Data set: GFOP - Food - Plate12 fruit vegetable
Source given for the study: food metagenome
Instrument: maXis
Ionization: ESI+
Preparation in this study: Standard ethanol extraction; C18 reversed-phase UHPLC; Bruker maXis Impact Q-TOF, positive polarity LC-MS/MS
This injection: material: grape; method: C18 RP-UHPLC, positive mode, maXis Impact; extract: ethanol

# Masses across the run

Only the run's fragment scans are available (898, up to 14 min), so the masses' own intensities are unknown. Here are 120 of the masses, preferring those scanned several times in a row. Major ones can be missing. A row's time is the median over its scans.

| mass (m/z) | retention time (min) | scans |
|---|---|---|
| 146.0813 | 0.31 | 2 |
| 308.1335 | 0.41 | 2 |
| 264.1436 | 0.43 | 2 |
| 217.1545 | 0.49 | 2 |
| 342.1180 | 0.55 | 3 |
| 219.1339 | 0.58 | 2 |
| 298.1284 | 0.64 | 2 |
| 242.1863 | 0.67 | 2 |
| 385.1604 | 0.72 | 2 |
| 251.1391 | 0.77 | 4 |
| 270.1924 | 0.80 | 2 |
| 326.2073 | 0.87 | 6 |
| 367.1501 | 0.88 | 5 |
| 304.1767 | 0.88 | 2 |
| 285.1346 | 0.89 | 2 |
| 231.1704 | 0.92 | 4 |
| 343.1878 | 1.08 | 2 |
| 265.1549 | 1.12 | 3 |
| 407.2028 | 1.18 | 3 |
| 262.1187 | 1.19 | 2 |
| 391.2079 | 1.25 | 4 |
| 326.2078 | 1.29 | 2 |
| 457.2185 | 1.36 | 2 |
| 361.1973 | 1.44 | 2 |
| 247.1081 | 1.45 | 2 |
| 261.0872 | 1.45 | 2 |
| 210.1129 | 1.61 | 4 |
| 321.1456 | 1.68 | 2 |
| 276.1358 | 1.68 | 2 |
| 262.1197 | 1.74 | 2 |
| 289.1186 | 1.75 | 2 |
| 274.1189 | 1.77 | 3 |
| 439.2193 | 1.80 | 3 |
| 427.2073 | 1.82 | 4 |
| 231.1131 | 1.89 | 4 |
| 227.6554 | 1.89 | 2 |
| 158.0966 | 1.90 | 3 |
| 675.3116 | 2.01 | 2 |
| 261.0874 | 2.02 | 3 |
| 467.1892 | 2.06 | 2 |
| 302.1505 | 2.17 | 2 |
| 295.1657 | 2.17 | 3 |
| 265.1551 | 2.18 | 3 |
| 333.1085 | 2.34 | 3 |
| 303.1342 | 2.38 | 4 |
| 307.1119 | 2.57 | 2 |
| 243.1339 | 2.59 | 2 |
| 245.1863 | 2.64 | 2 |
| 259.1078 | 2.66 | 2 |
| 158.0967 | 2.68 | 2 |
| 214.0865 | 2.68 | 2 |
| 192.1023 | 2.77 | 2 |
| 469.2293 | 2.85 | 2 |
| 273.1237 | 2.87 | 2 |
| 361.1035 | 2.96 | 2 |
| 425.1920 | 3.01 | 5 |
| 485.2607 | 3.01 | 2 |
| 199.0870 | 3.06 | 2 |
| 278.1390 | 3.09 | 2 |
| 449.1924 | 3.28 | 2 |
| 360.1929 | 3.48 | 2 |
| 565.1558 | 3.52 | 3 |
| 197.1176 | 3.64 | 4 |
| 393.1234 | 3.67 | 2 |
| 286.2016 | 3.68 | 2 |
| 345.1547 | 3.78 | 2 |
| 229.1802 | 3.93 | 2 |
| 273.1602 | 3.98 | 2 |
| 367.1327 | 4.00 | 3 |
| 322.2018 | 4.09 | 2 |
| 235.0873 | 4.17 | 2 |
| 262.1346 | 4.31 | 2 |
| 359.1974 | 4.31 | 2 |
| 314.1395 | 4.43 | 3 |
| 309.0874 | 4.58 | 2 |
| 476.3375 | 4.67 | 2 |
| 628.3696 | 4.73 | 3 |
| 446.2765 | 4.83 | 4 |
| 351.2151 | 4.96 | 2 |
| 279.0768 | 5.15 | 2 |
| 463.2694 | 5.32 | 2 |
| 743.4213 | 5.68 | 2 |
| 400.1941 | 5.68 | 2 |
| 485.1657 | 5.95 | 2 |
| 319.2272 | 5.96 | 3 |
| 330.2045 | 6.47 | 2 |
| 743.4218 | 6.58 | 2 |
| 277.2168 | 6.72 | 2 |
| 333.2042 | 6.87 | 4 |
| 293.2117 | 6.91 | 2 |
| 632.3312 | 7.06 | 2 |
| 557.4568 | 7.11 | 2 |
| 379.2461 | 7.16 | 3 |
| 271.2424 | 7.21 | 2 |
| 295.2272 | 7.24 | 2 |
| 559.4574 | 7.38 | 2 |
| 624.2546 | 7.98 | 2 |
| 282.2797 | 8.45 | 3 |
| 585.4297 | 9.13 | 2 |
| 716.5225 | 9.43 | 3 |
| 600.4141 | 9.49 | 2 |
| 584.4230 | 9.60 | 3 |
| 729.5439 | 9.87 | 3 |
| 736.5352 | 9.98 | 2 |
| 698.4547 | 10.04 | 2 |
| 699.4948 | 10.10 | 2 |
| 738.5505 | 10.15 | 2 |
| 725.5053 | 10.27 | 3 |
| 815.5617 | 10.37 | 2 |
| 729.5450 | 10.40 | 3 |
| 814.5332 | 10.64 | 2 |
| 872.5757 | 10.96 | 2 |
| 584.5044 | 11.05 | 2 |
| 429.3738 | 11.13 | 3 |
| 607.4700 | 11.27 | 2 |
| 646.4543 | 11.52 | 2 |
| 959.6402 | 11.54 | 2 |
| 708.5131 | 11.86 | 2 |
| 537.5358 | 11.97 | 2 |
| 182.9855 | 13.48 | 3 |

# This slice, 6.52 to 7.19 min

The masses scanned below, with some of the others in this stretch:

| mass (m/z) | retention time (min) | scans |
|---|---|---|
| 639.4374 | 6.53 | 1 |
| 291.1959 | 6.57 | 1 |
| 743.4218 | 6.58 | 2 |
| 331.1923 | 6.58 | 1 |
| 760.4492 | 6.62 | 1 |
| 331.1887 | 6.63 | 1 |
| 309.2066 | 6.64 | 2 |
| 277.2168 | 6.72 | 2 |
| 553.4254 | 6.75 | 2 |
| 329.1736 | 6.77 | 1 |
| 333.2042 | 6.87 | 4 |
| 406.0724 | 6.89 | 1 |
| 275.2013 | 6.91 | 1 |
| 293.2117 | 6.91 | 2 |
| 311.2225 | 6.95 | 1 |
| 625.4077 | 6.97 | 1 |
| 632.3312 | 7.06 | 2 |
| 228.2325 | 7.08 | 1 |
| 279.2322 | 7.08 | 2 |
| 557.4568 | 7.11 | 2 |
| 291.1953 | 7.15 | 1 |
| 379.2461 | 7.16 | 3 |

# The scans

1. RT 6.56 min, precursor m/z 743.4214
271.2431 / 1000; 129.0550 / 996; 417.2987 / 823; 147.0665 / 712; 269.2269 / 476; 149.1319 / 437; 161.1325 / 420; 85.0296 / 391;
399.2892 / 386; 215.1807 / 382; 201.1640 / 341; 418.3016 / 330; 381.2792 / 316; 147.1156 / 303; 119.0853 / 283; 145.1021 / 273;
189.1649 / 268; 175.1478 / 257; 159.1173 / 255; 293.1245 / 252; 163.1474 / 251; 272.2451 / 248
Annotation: C38H63O14+; most likely C38H62O14 as [M+H]+. No structure assigned. (p = 0.77). Class: Prenol lipids.
Peaks:
  m/z 399.2892 C26H39O3+
  m/z 381.2792 C26H37O2+
  m/z 293.1245 C12H21O8+
  m/z 271.2431 C20H31+
  m/z 269.2269 C20H29+
  m/z 215.1807 C16H23+
  m/z 201.1640 C15H21+
  m/z 189.1649 C14H21+
  m/z 175.1478 C13H19+
  m/z 161.1325 C12H17+
  m/z 159.1173 C12H15+
  m/z 149.1319 C11H17+
  m/z 145.1021 C11H13+
  m/z 129.0550 C6H9O3+
  m/z 119.0853 C9H11+

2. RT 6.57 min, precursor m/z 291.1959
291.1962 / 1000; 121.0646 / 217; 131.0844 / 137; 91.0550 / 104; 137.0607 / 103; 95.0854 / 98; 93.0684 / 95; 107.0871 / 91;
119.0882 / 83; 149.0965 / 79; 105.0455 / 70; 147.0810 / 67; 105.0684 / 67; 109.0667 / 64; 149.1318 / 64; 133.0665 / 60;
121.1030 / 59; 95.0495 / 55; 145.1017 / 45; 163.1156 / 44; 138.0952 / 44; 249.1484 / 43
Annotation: Ion formula C18H27O3+; adduct and structure open. (p = 1.00).
Peaks:
  m/z 291.1962 precursor
  m/z 249.1484 C15H21O3+ loss of C3H6
  m/z 149.1318 C11H17+
  m/z 149.0965 C10H13O+
  m/z 147.0810 C10H11O+
  m/z 145.1017 C11H13+
  m/z 137.0607 C8H9O2+
  m/z 121.0646 C8H9O+
  m/z 95.0854 C7H11+
  m/z 95.0495 C6H7O+
  m/z 91.0550 C7H7+

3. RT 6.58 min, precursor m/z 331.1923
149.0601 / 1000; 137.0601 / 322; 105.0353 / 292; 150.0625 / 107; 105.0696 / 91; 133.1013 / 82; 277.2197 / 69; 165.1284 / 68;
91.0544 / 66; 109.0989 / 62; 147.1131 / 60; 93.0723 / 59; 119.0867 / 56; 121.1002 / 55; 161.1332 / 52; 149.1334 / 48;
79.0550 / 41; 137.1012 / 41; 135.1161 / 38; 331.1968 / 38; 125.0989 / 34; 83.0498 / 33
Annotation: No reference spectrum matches. Formula: undetermined. Low-mass fragments fit 165.1284 C11H17O+, 161.1332 C12H17+, 133.1013 C10H13+, 105.0696 C8H9+, 91.0544 C7H7+.

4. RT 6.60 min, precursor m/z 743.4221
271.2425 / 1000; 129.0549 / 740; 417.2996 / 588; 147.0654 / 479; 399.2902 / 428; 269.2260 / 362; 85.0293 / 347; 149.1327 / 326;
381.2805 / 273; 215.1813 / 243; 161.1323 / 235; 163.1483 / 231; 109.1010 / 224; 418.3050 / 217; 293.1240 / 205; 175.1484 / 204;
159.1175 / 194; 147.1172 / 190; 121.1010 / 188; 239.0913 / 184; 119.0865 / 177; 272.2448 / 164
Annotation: C38H63O14+; most likely C38H62O14 as [M+H]+. No structure assigned. (p = 0.77).
Peaks:
  m/z 417.2996 C26H41O4+
  m/z 399.2902 C26H39O3+
  m/z 381.2805 C26H37O2+
  m/z 293.1240 C12H21O8+
  m/z 271.2425 C20H31+
  m/z 269.2260 C20H29+
  m/z 239.0913 C12H15O5+
  m/z 175.1484 C13H19+
  m/z 163.1483 C12H19+
  m/z 161.1323 C12H17+
  m/z 159.1175 C12H15+
  m/z 149.1327 C11H17+
  m/z 147.1172 C11H15+
  m/z 147.0654 C6H11O4+
  m/z 129.0549 C6H9O3+
  m/z 121.1010 C9H13+
  m/z 119.0865 C9H11+
  m/z 109.1010 C8H13+
  m/z 85.0293 C4H5O2+

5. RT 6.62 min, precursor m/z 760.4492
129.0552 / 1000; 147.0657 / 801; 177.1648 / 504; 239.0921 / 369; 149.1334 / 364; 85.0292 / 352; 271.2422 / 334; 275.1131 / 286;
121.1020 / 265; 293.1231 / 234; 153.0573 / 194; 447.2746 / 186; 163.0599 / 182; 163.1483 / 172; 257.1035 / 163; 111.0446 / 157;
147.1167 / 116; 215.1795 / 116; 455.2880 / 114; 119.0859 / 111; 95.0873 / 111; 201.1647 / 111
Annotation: Comes out with scan 1, and the two masses fit one molecule, C38H62O14, as [M+H]+ there and [M+NH4]+ here. The ion is then C38H66NO14+.
Peaks:
  m/z 455.2880 C24H41NO7+•
  m/z 447.2746 C26H39O6+
  m/z 293.1231 C12H21O8+
  m/z 275.1131 C12H19O7+
  m/z 271.2422 C20H31+
  m/z 257.1035 C12H17O6+
  m/z 239.0921 C12H15O5+
  m/z 215.1795 C16H23+
  m/z 201.1647 C15H21+
  m/z 177.1648 C13H21+
  m/z 163.1483 C12H19+
  m/z 163.0599 C6H11O5+
  m/z 153.0573 C11H7N+•
  m/z 149.1334 C11H17+
  m/z 147.1167 C11H15+
  m/z 147.0657 C6H11O4+
  m/z 129.0552 C6H9O3+
  m/z 121.1020 C9H13+
  m/z 119.0859 C9H11+
  m/z 111.0446 C6H7O2+
  m/z 85.0292 C4H5O2+

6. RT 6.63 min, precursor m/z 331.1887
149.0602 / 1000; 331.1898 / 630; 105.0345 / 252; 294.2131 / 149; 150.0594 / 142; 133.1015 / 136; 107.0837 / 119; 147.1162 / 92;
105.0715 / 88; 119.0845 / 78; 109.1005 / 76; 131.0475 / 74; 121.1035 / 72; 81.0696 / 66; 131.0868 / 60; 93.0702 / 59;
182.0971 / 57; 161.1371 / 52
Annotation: Tentatively 2-(2-heptoxyethoxy)ethyl benzoate, CCCCCCCOCCOCCOC(=O)c1ccccc1 (C18H28O4, [M+Na]+). (p = 0.60).
Chance of each structure for C18H28O4 [M+Na]+:
  2-(2-heptoxyethoxy)ethyl benzoate, CCCCCCCOCCOCCOC(=O)c1ccccc1 0.60
  something else 0.40
Peaks:
  m/z 331.1898 precursor
  m/z 149.0602 C9H9O2+
  m/z 147.1162 C11H15+
  m/z 133.1015 C10H13+
  m/z 131.0475 C7H8NaO+
  m/z 109.1005 C8H13+
  m/z 105.0345 C7H5O+
  m/z 93.0702 C7H9+
  m/z 81.0696 C6H9+

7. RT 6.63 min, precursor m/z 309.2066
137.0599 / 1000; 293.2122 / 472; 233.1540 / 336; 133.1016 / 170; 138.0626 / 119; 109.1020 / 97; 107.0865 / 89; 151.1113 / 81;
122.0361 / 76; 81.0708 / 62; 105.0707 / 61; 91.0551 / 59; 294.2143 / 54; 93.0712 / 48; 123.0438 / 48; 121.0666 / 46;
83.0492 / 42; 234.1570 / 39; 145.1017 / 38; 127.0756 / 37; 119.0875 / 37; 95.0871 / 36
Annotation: Comes out with scan 6, and the two masses fit one molecule, C18H28O4, as [M+Na]+ there and [M+H]+ here. So this ion is probably C18H29O4+.
Peaks:
  m/z 233.1540 C15H21O2+ loss of C3H8O2
  m/z 151.1113 C10H15O+
  m/z 137.0599 C8H9O2+
  m/z 133.1016 C10H13+
  m/z 123.0438 C7H7O2+
  m/z 109.1020 C8H13+
  m/z 107.0865 C8H11+
  m/z 105.0707 C8H9+
  m/z 91.0551 C7H7+
  m/z 83.0492 C5H7O+
  m/z 81.0708 C6H9+

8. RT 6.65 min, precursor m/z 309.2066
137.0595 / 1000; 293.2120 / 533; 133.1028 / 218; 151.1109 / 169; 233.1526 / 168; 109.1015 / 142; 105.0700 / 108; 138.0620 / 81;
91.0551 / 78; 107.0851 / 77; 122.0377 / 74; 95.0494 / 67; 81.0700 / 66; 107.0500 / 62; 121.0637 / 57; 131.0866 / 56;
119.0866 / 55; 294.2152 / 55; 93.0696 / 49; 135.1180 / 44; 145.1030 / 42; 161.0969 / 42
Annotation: Appears at about the same time as scan 6, and together they fit one molecule, C18H28O4, as [M+Na]+ there and [M+H]+ here. The ion is then C18H29O4+.
Peaks:
  m/z 161.0969 C11H13O+
  m/z 137.0595 C8H9O2+
  m/z 135.1180 C10H15+
  m/z 131.0866 C10H11+
  m/z 119.0866 C9H11+
  m/z 109.1015 C8H13+
  m/z 107.0851 C8H11+
  m/z 107.0500 C7H7O+
  m/z 105.0700 C8H9+
  m/z 95.0494 C6H7O+
  m/z 93.0696 C7H9+
  m/z 91.0551 C7H7+
  m/z 81.0700 C6H9+

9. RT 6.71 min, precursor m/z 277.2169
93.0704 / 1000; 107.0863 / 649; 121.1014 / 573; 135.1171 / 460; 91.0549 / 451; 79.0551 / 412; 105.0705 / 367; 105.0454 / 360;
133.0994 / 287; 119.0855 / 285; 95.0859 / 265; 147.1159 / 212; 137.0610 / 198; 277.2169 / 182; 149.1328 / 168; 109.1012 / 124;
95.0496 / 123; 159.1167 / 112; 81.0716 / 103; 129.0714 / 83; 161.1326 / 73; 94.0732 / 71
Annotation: Ion formula C18H29O2+; adduct and structure open. (p = 1.00).
Peaks:
  m/z 277.2169 precursor
  m/z 161.1326 C12H17+
  m/z 159.1167 C12H15+
  m/z 149.1328 C11H17+
  m/z 137.0610 C8H9O2+
  m/z 135.1171 C10H15+
  m/z 121.1014 C9H13+
  m/z 119.0855 C9H11+
  m/z 109.1012 C8H13+
  m/z 107.0863 C8H11+
  m/z 105.0705 C8H9+
  m/z 95.0859 C7H11+
  m/z 95.0496 C6H7O+
  m/z 93.0704 C7H9+
  m/z 91.0549 C7H7+
  m/z 79.0551 C6H7+

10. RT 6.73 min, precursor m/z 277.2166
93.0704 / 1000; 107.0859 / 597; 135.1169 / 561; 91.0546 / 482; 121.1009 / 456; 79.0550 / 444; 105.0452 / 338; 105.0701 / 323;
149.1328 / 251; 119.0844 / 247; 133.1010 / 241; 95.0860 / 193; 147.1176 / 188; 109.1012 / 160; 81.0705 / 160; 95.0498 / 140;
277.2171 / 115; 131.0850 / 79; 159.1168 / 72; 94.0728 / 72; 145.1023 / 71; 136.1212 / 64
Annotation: Ion formula C18H29O2+; adduct and structure open. (p = 1.00). Class: Fatty Acyls.
Peaks:
  m/z 277.2171 precursor
  m/z 159.1168 C12H15+
  m/z 149.1328 C11H17+
  m/z 147.1176 C11H15+
  m/z 145.1023 C11H13+
  m/z 135.1169 C10H15+
  m/z 133.1010 C10H13+
  m/z 131.0850 C10H11+
  m/z 121.1009 C9H13+
  m/z 109.1012 C8H13+
  m/z 107.0859 C8H11+
  m/z 105.0701 C8H9+
  m/z 95.0860 C7H11+
  m/z 95.0498 C6H7O+
  m/z 93.0704 C7H9+
  m/z 91.0546 C7H7+
  m/z 81.0705 C6H9+
  m/z 79.0550 C6H7+

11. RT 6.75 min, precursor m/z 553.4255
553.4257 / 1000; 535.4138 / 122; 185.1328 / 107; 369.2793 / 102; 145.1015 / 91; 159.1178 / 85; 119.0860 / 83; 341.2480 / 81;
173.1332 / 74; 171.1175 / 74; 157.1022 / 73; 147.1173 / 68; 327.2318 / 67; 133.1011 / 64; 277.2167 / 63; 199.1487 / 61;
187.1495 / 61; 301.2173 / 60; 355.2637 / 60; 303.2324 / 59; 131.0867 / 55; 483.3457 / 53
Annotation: Ion formula probably C36H57O4+. (p = 0.69).
Peaks:
  m/z 553.4257 precursor
  m/z 535.4138 C36H55O3+ loss of H2O
  m/z 369.2793 C25H37O2+
  m/z 355.2637 C24H35O2+
  m/z 341.2480 C23H33O2+
  m/z 327.2318 C22H31O2+
  m/z 303.2324 C20H31O2+
  m/z 301.2173 C20H29O2+
  m/z 277.2167 C18H29O2+
  m/z 199.1487 C15H19+
  m/z 185.1328 C14H17+
  m/z 173.1332 C13H17+
  m/z 171.1175 C13H15+
  m/z 159.1178 C12H15+
  m/z 157.1022 C12H13+
  m/z 147.1173 C11H15+
  m/z 145.1015 C11H13+
  m/z 133.1011 C10H13+
  m/z 131.0867 C10H11+
  m/z 119.0860 C9H11+

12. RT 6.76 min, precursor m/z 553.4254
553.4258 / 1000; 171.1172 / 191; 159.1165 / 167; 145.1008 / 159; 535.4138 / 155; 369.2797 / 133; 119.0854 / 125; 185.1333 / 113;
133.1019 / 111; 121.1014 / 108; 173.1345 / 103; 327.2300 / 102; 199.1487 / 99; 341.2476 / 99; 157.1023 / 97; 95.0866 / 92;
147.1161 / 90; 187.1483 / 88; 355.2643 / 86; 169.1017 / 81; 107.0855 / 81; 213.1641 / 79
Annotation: Ion formula probably C36H57O4+. (p = 0.69).
Peaks:
  m/z 553.4258 precursor
  m/z 535.4138 C36H55O3+ loss of H2O
  m/z 369.2797 C25H37O2+
  m/z 355.2643 C24H35O2+
  m/z 341.2476 C23H33O2+
  m/z 213.1641 C16H21+
  m/z 199.1487 C15H19+
  m/z 187.1483 C14H19+
  m/z 185.1333 C14H17+
  m/z 171.1172 C13H15+
  m/z 169.1017 C13H13+
  m/z 159.1165 C12H15+
  m/z 157.1023 C12H13+
  m/z 145.1008 C11H13+
  m/z 133.1019 C10H13+
  m/z 121.1014 C9H13+
  m/z 119.0854 C9H11+
  m/z 107.0855 C8H11+
  m/z 95.0866 C7H11+

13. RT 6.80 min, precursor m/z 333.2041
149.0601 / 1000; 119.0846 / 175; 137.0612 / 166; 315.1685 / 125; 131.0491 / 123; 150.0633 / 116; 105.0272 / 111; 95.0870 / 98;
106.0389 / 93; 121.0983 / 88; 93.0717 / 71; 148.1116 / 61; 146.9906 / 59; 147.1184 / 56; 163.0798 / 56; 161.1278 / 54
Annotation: Ion formula probably C18H30NaO4+. A better scan would help confirm this. (p = 0.74).
Peaks:
  m/z 149.0601 C9H9O2+
  m/z 131.0491 C9H7O+

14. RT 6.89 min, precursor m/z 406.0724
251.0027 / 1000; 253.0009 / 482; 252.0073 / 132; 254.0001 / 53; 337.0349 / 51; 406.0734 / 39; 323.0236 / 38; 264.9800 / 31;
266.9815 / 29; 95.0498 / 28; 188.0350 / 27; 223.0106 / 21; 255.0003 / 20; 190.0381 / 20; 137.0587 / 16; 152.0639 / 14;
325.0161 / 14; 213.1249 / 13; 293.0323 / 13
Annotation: [M+H]+ of C19H17Cl2N3O3: Difenoconazole, CC1COC(Cn2cncn2)(c2ccc(Oc3ccc(Cl)cc3)cc2Cl)O1. (p = 0.90). Class: Benzene and substituted derivatives.
Chance of each structure for C19H17Cl2N3O3 [M+H]+:
  Difenoconazole, CC1COC(Cn2cncn2)(c2ccc(Oc3ccc(Cl)cc3)cc2Cl)O1 0.90
  something else 0.10
Peaks:
  m/z 406.0734 precursor
  m/z 251.0027 C13H9Cl2O+

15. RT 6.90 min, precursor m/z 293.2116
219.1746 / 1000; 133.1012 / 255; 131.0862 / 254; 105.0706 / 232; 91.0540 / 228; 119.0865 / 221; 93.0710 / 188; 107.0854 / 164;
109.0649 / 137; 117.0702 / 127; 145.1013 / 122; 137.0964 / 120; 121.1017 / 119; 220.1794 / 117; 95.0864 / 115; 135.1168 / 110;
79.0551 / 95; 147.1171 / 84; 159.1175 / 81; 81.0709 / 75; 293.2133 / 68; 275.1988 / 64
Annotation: Ion formula C18H29O3+; adduct and structure open. (p = 1.00).
Peaks:
  m/z 293.2133 precursor
  m/z 219.1746 C15H23O+ loss of C3H6O2
  m/z 159.1175 C12H15+
  m/z 147.1171 C11H15+
  m/z 145.1013 C11H13+
  m/z 137.0964 C9H13O+
  m/z 135.1168 C10H15+
  m/z 133.1012 C10H13+
  m/z 131.0862 C10H11+
  m/z 121.1017 C9H13+
  m/z 119.0865 C9H11+
  m/z 117.0702 C9H9+
  m/z 109.0649 C7H9O+
  m/z 107.0854 C8H11+
  m/z 105.0706 C8H9+
  m/z 95.0864 C7H11+
  m/z 93.0710 C7H9+
  m/z 91.0540 C7H7+
  m/z 81.0709 C6H9+
  m/z 79.0551 C6H7+

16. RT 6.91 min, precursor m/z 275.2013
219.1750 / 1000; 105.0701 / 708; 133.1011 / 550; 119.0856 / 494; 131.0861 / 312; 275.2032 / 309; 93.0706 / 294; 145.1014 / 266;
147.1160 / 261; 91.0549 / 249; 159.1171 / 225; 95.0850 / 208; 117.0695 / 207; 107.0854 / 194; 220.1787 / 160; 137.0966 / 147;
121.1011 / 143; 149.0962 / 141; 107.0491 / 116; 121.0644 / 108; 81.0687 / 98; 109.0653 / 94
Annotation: Ion formula C18H27O2+; adduct and structure open. (p = 1.00). Class: Fatty Acyls.
Peaks:
  m/z 275.2032 precursor
  m/z 219.1750 C15H23O+ loss of C3H4O
  m/z 159.1171 C12H15+
  m/z 149.0962 C10H13O+
  m/z 145.1014 C11H13+
  m/z 137.0966 C9H13O+
  m/z 133.1011 C10H13+
  m/z 131.0861 C10H11+
  m/z 121.1011 C9H13+
  m/z 121.0644 C8H9O+
  m/z 119.0856 C9H11+
  m/z 117.0695 C9H9+
  m/z 109.0653 C7H9O+
  m/z 107.0854 C8H11+
  m/z 107.0491 C7H7O+
  m/z 105.0701 C8H9+
  m/z 95.0850 C7H11+
  m/z 93.0706 C7H9+
  m/z 91.0549 C7H7+

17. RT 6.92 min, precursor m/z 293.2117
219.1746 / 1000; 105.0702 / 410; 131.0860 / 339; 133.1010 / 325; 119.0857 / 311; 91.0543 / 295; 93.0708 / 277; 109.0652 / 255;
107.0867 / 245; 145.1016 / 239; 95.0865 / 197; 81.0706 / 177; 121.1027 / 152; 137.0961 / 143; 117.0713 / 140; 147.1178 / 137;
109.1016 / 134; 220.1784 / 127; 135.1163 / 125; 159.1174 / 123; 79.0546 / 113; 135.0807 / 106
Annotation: Ion formula C18H29O3+; adduct and structure open. (p = 1.00).
Peaks:
  m/z 219.1746 C15H23O+ loss of C3H6O2
  m/z 159.1174 C12H15+
  m/z 147.1178 C11H15+
  m/z 145.1016 C11H13+
  m/z 137.0961 C9H13O+
  m/z 135.1163 C10H15+
  m/z 135.0807 C9H11O+
  m/z 133.1010 C10H13+
  m/z 131.0860 C10H11+
  m/z 119.0857 C9H11+
  m/z 109.1016 C8H13+
  m/z 109.0652 C7H9O+
  m/z 107.0867 C8H11+
  m/z 105.0702 C8H9+
  m/z 95.0865 C7H11+
  m/z 93.0708 C7H9+
  m/z 91.0543 C7H7+
  m/z 81.0706 C6H9+
  m/z 79.0546 C6H7+

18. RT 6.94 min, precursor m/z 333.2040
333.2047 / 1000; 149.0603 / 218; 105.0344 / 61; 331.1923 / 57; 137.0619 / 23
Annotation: Ion formula probably C18H30NaO4+. (p = 0.76).
Chance of each structure for C18H30O4 [M+Na]+:
  Hygrophorone C12, CCCCCCCCCCCCC(=O)C1(O)C(=O)C=CC1O 0.12
  2-dodecanoyl-3,4-dihydroxycyclohex-2-en-1-one, CCCCCCCCCCCC(=O)C1=C(O)C(O)CCC1=O 0.03
  something else 0.85
Peaks:
  m/z 333.2047 precursor
  m/z 149.0603 C9H9O2+
  m/z 105.0344 C7H5O+

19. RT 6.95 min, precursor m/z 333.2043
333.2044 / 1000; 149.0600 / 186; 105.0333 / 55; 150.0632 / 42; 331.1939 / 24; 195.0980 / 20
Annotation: Ion formula probably C18H30NaO4+. A better scan would help confirm this. (p = 0.74).
Peaks:
  m/z 333.2044 precursor
  m/z 149.0600 C9H9O2+
  m/z 105.0333 C7H5O+

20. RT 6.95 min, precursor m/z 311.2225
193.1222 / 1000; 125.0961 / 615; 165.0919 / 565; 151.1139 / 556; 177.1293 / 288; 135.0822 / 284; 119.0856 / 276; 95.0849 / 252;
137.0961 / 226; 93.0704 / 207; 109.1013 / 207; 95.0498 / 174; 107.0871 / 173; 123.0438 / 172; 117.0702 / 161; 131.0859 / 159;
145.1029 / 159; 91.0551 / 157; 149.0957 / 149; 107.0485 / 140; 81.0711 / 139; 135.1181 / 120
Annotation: Ion formula C18H31O4+; adduct and structure open. (p = 0.99).
Peaks:
  m/z 193.1222 C12H17O2+
  m/z 165.0919 C10H13O2+
  m/z 149.0957 C10H13O+
  m/z 137.0961 C9H13O+
  m/z 131.0859 C10H11+
  m/z 125.0961 C8H13O+
  m/z 123.0438 C7H7O2+
  m/z 119.0856 C9H11+
  m/z 117.0702 C9H9+
  m/z 109.1013 C8H13+
  m/z 107.0485 C7H7O+
  m/z 95.0849 C7H11+
  m/z 95.0498 C6H7O+
  m/z 93.0704 C7H9+
  m/z 91.0551 C7H7+

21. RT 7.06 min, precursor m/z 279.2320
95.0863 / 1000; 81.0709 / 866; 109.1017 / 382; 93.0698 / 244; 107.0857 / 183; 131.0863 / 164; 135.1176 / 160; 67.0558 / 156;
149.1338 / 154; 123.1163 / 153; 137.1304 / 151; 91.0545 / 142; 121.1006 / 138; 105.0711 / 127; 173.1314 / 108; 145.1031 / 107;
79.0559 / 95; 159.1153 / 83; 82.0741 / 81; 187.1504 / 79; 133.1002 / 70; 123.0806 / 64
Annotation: Ion formula C18H31O2+; adduct and structure open. (p = 0.98). Class: Fatty Acyls. A better scan would help confirm this.
Peaks:
  m/z 135.1176 C10H15+
  m/z 131.0863 C10H11+
  m/z 123.1163 C9H15+
  m/z 123.0806 C8H11O+
  m/z 121.1006 C9H13+
  m/z 109.1017 C8H13+
  m/z 107.0857 C8H11+
  m/z 105.0711 C8H9+
  m/z 95.0863 C7H11+
  m/z 93.0698 C7H9+
  m/z 91.0545 C7H7+
  m/z 81.0709 C6H9+

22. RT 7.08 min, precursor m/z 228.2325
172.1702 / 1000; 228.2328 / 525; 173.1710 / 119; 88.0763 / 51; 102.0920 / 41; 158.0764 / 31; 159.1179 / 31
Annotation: Tentatively N-butyldecanamide, CCCCCCCCCC(=O)NCCCC or a related isomer (C14H29NO, [M+H]+). (p = 0.50). Class: Fatty Acyls.
Chance of each structure for C14H29NO [M+H]+:
  N-butyldecanamide, CCCCCCCCCC(=O)NCCCC 0.23
  something else 0.77
Peaks:
  m/z 228.2328 precursor
  m/z 172.1702 C10H22NO+ loss of C4H8
  m/z 102.0920 C5H12NO+
  m/z 88.0763 C4H10NO+

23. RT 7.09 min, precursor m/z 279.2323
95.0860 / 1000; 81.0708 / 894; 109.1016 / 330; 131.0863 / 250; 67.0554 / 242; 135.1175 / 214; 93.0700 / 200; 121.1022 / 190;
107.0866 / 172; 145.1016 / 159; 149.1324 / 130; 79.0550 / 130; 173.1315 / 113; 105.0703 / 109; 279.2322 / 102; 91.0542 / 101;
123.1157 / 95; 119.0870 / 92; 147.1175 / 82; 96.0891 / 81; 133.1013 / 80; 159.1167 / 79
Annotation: Ion formula C18H31O2+; adduct and structure open. (p = 1.00). Class: Fatty Acyls.
Peaks:
  m/z 279.2322 precursor
  m/z 149.1324 C11H17+
  m/z 147.1175 C11H15+
  m/z 145.1016 C11H13+
  m/z 135.1175 C10H15+
  m/z 133.1013 C10H13+
  m/z 131.0863 C10H11+
  m/z 121.1022 C9H13+
  m/z 109.1016 C8H13+
  m/z 107.0866 C8H11+
  m/z 105.0703 C8H9+
  m/z 95.0860 C7H11+
  m/z 93.0700 C7H9+
  m/z 91.0542 C7H7+
  m/z 81.0708 C6H9+
  m/z 79.0550 C6H7+

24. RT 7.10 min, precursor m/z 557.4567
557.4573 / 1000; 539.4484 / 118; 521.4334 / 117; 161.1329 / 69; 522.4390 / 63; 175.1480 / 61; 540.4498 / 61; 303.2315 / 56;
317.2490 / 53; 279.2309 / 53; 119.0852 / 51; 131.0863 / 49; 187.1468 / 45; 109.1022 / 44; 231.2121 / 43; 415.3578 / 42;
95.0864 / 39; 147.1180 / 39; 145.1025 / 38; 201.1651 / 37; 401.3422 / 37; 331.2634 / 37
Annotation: Ion formula probably C36H61O4+. (p = 0.81).
Peaks:
  m/z 557.4573 precursor
  m/z 539.4484 C36H59O3+ loss of H2O
  m/z 415.3578 C28H47O2+
  m/z 401.3422 C27H45O2+
  m/z 331.2634 C22H35O2+
  m/z 317.2490 C21H33O2+
  m/z 303.2315 C20H31O2+
  m/z 231.2121 C17H27+
  m/z 201.1651 C15H21+
  m/z 175.1480 C13H19+
  m/z 161.1329 C12H17+
  m/z 147.1180 C11H15+
  m/z 131.0863 C10H11+
  m/z 119.0852 C9H11+
  m/z 109.1022 C8H13+
  m/z 95.0864 C7H11+

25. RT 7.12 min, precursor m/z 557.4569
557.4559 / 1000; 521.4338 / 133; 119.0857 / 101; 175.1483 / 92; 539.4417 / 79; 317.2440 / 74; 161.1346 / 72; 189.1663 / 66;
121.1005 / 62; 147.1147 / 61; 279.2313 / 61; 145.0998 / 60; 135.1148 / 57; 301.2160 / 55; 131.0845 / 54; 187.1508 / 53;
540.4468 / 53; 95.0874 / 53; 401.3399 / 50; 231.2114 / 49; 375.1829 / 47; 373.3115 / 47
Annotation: Ion formula probably C36H61O4+. This spectrum alone may not be enough to confirm it.

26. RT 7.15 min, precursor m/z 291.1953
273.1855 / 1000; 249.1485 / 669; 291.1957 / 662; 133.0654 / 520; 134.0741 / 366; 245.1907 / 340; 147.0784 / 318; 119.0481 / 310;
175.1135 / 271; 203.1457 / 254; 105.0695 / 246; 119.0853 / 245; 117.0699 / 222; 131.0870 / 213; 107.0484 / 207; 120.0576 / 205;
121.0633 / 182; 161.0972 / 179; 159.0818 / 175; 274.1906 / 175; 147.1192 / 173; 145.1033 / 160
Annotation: Ion formula C18H27O3+; adduct and structure open. (p = 0.99).
Peaks:
  m/z 291.1957 precursor
  m/z 273.1855 C18H25O2+ loss of H2O
  m/z 249.1485 C15H21O3+ loss of C3H6
  m/z 245.1907 C17H25O+ loss of CH2O2
  m/z 161.0972 C11H13O+
  m/z 159.0818 C11H11O+
  m/z 133.0654 C9H9O+
  m/z 120.0576 C8H8O+•
  m/z 119.0853 C9H11+
  m/z 117.0699 C9H9+
  m/z 107.0484 C7H7O+
  m/z 105.0695 C8H9+

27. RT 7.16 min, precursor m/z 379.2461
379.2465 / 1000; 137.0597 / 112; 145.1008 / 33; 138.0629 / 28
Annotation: Ion formula probably C20H36NaO5+. (p = 0.65). Class: Prenol lipids.
Chance of each structure for C20H36O5 [M+Na]+:
  PGF1alpha (LMFA03010137), CCCCCC(O)C=CC1C(O)CC(O)C1CCCCCCC(=O)O 0.27
  something else 0.73
Peaks:
  m/z 379.2465 precursor
  m/z 145.1008 C11H13+
  m/z 137.0597 C8H9O2+

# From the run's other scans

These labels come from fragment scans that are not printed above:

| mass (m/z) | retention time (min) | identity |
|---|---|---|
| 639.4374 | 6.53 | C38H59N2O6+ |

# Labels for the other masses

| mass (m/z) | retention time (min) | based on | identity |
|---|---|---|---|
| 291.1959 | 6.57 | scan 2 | C18H27O3+ |
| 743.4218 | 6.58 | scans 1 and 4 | probably C38H62O14 [M+H]+ |
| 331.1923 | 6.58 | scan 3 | unknown |
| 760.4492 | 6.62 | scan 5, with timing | probably [M+NH4]+ of the molecule that gives 743.4218 (C38H62O14) |
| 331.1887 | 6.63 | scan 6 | tentatively 2-(2-heptoxyethoxy)ethyl benzoate, C18H28O4 [M+Na]+, usually a lab contaminant |
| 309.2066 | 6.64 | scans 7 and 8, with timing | probably [M+H]+ of the molecule that gives 331.1887 (tentatively 2-(2-heptoxyethoxy)ethyl benzoate), usually a lab contaminant |
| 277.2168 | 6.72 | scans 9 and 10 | C18H29O2+ |
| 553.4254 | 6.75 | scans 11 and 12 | tentatively C36H57O4+ |
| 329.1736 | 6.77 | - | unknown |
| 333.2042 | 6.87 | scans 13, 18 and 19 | tentatively C18H30NaO4+ |
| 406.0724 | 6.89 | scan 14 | Difenoconazole, C19H17Cl2N3O3 [M+H]+ |
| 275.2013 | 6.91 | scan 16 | C18H27O2+ |
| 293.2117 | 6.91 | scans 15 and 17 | C18H29O3+ |
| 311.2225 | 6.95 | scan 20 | C18H31O4+ |
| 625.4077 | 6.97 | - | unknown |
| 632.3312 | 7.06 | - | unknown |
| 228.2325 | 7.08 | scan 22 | tentatively N-butyldecanamide or an isomer, C14H29NO [M+H]+ |
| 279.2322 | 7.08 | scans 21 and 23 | probably C18H31O2+ |
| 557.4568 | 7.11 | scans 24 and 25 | tentatively C36H61O4+ |
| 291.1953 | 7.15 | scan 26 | C18H27O3+ |
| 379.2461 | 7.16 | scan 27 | tentatively C20H36NaO5+ |

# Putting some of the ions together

- At 6.58 min, 2 masses probably come from one molecule, C38H62O14: 743.4218 [M+H]+ and 760.4492 [M+NH4]+.
- At 6.63 min, 2 masses probably come from one molecule, tentatively 2-(2-heptoxyethoxy)ethyl benzoate (C18H28O4), usually a lab contaminant: 331.1887 [M+Na]+ and 309.2066 [M+H]+.